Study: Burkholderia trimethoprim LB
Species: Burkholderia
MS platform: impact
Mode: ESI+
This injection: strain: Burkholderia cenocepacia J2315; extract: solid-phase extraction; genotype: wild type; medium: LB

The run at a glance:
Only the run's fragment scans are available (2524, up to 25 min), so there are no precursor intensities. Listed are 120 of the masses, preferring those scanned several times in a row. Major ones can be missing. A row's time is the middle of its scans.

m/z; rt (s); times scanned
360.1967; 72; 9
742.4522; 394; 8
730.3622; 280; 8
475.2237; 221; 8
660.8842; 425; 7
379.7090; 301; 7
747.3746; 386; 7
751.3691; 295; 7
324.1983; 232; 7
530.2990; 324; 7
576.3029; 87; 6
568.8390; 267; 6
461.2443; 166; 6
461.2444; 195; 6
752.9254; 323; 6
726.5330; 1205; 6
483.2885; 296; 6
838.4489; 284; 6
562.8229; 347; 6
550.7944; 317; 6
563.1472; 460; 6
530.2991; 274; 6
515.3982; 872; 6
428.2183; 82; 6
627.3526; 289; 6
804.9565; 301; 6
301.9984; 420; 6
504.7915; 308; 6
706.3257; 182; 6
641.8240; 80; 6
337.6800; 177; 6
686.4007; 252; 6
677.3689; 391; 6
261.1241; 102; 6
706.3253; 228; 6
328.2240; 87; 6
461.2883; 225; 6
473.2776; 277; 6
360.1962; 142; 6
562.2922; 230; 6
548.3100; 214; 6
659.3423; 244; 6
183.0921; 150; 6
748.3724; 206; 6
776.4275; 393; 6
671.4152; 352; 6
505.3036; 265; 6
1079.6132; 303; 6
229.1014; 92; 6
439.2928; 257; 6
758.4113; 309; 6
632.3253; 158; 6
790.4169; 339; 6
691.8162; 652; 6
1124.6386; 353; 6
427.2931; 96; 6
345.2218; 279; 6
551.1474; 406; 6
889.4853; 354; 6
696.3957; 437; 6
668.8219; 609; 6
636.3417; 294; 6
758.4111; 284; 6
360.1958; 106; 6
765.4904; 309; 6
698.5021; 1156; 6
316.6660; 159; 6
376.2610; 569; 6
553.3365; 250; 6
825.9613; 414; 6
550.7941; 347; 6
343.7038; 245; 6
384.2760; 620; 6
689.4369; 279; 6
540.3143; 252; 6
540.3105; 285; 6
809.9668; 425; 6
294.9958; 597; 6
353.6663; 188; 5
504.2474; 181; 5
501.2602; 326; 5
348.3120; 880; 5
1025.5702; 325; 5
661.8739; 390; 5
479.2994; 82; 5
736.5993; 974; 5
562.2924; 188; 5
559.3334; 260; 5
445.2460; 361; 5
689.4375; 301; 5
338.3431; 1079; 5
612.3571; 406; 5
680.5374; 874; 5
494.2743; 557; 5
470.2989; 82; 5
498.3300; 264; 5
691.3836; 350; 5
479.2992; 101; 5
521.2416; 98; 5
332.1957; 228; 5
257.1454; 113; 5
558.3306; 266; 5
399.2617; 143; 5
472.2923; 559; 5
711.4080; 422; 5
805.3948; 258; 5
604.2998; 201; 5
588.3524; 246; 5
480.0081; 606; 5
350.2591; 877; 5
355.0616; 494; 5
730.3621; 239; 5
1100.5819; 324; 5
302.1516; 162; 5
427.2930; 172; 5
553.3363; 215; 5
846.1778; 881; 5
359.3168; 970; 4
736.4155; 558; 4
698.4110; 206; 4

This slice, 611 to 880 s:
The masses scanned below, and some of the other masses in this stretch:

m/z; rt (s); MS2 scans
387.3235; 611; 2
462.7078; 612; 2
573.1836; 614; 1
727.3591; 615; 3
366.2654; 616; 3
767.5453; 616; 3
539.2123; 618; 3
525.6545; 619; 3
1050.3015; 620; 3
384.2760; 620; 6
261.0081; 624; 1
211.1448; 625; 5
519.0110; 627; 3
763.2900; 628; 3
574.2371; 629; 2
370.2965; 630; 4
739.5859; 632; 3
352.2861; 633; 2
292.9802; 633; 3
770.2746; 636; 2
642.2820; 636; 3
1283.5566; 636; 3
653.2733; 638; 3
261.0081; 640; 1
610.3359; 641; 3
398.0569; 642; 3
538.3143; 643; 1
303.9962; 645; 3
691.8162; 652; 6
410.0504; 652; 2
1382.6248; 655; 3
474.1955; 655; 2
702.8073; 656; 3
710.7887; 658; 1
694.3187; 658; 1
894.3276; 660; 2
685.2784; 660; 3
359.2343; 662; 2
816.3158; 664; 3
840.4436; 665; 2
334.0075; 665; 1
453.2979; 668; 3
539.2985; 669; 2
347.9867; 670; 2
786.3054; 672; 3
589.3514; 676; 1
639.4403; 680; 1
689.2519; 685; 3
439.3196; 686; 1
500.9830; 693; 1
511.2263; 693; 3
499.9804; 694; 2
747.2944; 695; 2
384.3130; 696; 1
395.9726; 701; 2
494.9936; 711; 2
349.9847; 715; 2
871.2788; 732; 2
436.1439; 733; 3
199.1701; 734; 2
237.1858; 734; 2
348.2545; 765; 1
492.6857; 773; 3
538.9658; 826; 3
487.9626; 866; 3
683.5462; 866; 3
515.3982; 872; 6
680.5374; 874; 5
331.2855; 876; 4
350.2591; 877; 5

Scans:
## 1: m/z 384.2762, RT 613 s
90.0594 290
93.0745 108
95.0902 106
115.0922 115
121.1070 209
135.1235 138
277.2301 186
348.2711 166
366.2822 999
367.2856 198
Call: The ion is C21H38NO5+. This scan alone may not settle the call. Some main peaks are unassigned, so the spectrum may be mixed.

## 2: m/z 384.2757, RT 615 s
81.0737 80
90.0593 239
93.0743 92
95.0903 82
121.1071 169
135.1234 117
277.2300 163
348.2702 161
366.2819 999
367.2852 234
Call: The ion is C21H38NO5+. This scan alone may not settle the call. Some main peaks are unassigned, so the spectrum may be mixed.

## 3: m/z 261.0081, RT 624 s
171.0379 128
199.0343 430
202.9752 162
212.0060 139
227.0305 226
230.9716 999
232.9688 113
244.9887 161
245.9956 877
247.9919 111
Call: The ion is C10H13O2S3+. This scan alone may not settle the call. Some main peaks are unassigned, so the spectrum may be mixed.

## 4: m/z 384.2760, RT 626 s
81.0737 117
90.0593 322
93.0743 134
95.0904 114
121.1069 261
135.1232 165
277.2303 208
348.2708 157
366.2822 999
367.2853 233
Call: The ion is C21H38NO5+. This scan alone may not settle the call. Some main peaks are unassigned, so the spectrum may be mixed.

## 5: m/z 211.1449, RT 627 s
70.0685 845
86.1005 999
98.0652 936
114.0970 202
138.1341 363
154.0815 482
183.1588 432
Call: Tentatively Cyclo(proline-leucine), CC(C)CC1NC(=O)C2CCCN2C1=O or a related isomer (C11H18N2O2, [M+H]+).

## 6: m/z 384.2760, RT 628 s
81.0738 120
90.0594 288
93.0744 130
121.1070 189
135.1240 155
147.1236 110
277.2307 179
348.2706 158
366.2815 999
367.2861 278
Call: The ion is C21H38NO5+. This scan alone may not settle the call. Some main peaks are unassigned, so the spectrum may be mixed.

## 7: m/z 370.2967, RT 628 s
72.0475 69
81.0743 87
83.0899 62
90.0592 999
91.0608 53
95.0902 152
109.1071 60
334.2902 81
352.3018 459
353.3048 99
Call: Tentative composition C21H40NO4+. Another ion of the same compound would help confirm this. Some main peaks are unassigned, so the spectrum may be mixed.

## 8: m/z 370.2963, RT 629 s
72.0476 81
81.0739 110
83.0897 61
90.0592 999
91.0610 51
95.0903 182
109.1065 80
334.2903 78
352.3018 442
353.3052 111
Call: Tentative composition C21H40NO4+. Another ion of the same compound would help confirm this. Some main peaks are unassigned, so the spectrum may be mixed.

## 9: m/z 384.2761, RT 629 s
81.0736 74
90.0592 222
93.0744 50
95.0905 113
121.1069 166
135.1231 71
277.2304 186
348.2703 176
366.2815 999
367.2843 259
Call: The ion is C21H38NO5+. This scan alone may not settle the call. Some main peaks are unassigned, so the spectrum may be mixed.

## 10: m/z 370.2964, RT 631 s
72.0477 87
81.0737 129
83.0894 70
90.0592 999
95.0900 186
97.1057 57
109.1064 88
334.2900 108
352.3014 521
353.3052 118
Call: Tentative composition C21H40NO4+. Another ion of the same compound would help confirm this. Some main peaks are unassigned, so the spectrum may be mixed.

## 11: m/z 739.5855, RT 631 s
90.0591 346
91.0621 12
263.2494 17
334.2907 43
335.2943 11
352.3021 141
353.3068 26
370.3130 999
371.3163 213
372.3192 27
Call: Tentative composition C42H79N2O8+. Another ion of the same compound would help confirm this.

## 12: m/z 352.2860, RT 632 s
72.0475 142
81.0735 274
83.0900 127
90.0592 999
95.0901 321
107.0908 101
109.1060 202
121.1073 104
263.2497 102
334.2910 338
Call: The ion is C21H38NO3+. This scan alone may not settle the call.

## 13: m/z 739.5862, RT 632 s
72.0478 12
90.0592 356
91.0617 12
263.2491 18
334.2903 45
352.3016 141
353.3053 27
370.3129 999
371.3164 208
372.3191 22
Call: Tentative composition C42H79N2O8+. Another ion of the same compound would help confirm this.

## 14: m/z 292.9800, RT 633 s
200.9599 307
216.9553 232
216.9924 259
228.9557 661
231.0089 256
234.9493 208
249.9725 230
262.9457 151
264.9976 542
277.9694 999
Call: Reads as inorganic or metal-containing ion.

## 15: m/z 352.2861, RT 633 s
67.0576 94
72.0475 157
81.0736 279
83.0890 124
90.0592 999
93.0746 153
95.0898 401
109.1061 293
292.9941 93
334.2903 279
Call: The ion is C21H38NO3+. This scan alone may not settle the call. Some main peaks are unassigned, so the spectrum may be mixed.

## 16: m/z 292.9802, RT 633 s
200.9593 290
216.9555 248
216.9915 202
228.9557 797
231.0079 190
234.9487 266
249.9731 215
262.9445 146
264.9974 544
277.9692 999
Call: Reads as inorganic or metal-containing ion.

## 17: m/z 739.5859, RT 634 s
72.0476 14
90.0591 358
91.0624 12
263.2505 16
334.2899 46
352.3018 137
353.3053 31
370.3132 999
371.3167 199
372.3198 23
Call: Tentative composition C42H79N2O8+. Another ion of the same compound would help confirm this.

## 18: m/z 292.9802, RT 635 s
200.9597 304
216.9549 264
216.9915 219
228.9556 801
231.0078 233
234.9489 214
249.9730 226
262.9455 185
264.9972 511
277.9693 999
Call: Reads as inorganic or metal-containing ion.

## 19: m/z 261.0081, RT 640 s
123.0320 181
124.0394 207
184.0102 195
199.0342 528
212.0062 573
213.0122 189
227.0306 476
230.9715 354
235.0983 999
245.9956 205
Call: The ion is C10H13O2S3+. This scan alone may not settle the call. Some main peaks are unassigned, so the spectrum may be mixed.

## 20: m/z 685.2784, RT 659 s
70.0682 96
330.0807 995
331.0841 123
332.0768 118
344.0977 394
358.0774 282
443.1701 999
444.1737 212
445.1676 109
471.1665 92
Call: Formula candidates: C38H41N2O10+ 0.08. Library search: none.

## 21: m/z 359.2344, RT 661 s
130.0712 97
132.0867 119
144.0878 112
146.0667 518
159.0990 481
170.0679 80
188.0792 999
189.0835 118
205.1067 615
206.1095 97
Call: The ion is C21H31N2O3+. This scan alone may not settle the call. Some main peaks are unassigned, so the spectrum may be mixed.

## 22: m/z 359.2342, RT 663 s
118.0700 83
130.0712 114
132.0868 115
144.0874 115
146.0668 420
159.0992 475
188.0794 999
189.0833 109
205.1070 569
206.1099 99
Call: The ion is C21H31N2O3+. This scan alone may not settle the call. Some main peaks are unassigned, so the spectrum may be mixed.

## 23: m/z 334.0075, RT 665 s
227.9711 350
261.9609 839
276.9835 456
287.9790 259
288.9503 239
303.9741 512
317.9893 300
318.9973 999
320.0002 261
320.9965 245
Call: Reads as inorganic or metal-containing ion.

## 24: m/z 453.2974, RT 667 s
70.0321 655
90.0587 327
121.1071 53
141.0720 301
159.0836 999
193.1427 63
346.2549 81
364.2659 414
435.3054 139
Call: The ion is C24H41N2O6+. This scan alone may not settle the call. Some main peaks are unassigned, so the spectrum may be mixed.

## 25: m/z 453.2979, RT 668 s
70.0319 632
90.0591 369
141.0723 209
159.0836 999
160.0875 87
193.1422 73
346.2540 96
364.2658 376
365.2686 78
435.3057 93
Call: Tentative composition C24H41N2O6+. This scan alone may not settle the call. Some main peaks are unassigned, so the spectrum may be mixed.

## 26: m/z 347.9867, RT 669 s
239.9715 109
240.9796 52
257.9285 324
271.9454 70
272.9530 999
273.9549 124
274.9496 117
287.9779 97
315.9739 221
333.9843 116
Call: Reads as inorganic or metal-containing ion.

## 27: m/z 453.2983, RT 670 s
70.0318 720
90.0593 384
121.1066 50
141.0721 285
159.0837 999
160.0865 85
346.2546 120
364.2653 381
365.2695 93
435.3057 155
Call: Tentative composition C24H41N2O6+. This scan alone may not settle the call. Some main peaks are unassigned, so the spectrum may be mixed.

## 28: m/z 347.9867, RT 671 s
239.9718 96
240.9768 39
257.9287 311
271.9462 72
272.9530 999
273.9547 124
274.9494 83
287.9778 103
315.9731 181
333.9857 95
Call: Reads as inorganic or metal-containing ion.

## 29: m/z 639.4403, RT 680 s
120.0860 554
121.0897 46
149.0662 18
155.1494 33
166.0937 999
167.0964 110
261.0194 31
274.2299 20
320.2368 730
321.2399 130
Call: The ion is C38H59N2O6+. This scan alone may not settle the call.

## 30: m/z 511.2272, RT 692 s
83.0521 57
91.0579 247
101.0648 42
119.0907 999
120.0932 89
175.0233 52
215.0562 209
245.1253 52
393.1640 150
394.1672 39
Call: Tentative composition C29H36O6P+. This scan alone may not settle the call.

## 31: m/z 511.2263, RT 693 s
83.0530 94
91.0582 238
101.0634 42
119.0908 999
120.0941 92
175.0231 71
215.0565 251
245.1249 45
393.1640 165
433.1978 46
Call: Tentative composition C29H36O6P+. This scan alone may not settle the call.

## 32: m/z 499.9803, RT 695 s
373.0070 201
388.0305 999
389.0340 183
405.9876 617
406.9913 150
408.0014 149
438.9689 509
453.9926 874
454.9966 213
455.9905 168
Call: Reads as inorganic or metal-containing ion. This scan alone may not settle the call.

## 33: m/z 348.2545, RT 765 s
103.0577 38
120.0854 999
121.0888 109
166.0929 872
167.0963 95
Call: The ion is C21H34NO3+. Some main peaks are unassigned, so the spectrum may be mixed.

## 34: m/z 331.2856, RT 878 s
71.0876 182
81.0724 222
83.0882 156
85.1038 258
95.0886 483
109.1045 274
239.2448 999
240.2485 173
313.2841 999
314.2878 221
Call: Tentative composition C19H39O4+. Some main peaks are unassigned, so the spectrum may be mixed.

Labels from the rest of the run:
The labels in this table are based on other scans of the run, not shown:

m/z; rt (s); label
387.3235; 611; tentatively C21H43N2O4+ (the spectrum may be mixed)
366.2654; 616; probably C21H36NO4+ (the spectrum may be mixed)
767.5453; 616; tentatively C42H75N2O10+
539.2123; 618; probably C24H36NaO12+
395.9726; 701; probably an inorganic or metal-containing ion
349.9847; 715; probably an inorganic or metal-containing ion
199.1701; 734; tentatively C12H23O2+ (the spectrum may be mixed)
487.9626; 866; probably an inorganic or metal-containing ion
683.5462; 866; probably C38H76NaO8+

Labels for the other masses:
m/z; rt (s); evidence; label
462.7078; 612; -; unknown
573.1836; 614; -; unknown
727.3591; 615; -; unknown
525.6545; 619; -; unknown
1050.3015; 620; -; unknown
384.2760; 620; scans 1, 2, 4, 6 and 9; probably C21H38NO5+ (the spectrum may be mixed)
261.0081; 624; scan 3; probably C10H13O2S3+ (the spectrum may be mixed)
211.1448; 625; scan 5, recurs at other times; tentatively Cyclo(proline-leucine) or an isomer, C11H18N2O2 [M+H]+ (perhaps background, or a peak's tail)
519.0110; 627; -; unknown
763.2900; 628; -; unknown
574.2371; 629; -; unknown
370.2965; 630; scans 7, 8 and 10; tentatively C21H40NO4+ (the spectrum may be mixed)
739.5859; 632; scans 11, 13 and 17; tentatively C42H79N2O8+
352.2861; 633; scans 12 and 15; probably C21H38NO3+
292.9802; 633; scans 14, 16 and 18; probably an inorganic or metal-containing ion
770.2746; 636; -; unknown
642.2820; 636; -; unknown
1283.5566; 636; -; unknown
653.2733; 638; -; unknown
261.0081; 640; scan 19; probably C10H13O2S3+ (the spectrum may be mixed)
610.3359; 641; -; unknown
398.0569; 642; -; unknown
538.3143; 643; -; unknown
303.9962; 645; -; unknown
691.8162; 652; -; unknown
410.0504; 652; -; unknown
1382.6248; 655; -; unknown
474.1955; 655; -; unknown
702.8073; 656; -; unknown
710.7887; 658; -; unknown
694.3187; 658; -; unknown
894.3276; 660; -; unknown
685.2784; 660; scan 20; unknown
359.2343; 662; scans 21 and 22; probably C21H31N2O3+ (the spectrum may be mixed)
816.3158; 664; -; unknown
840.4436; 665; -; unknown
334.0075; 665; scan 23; probably an inorganic or metal-containing ion
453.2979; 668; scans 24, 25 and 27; probably C24H41N2O6+ (the spectrum may be mixed)
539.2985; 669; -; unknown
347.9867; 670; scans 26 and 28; probably an inorganic or metal-containing ion
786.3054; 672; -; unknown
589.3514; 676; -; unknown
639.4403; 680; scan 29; probably C38H59N2O6+
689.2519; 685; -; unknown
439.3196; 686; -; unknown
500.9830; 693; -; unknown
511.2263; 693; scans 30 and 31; tentatively C29H36O6P+
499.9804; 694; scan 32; probably an inorganic or metal-containing ion
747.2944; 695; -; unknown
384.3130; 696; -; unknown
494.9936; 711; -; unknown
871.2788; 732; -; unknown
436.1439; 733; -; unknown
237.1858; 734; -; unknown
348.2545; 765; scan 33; probably C21H34NO3+ (the spectrum may be mixed)
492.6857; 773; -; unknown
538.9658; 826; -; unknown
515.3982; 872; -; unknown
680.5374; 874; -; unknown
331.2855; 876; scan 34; tentatively C19H39O4+ (the spectrum may be mixed)
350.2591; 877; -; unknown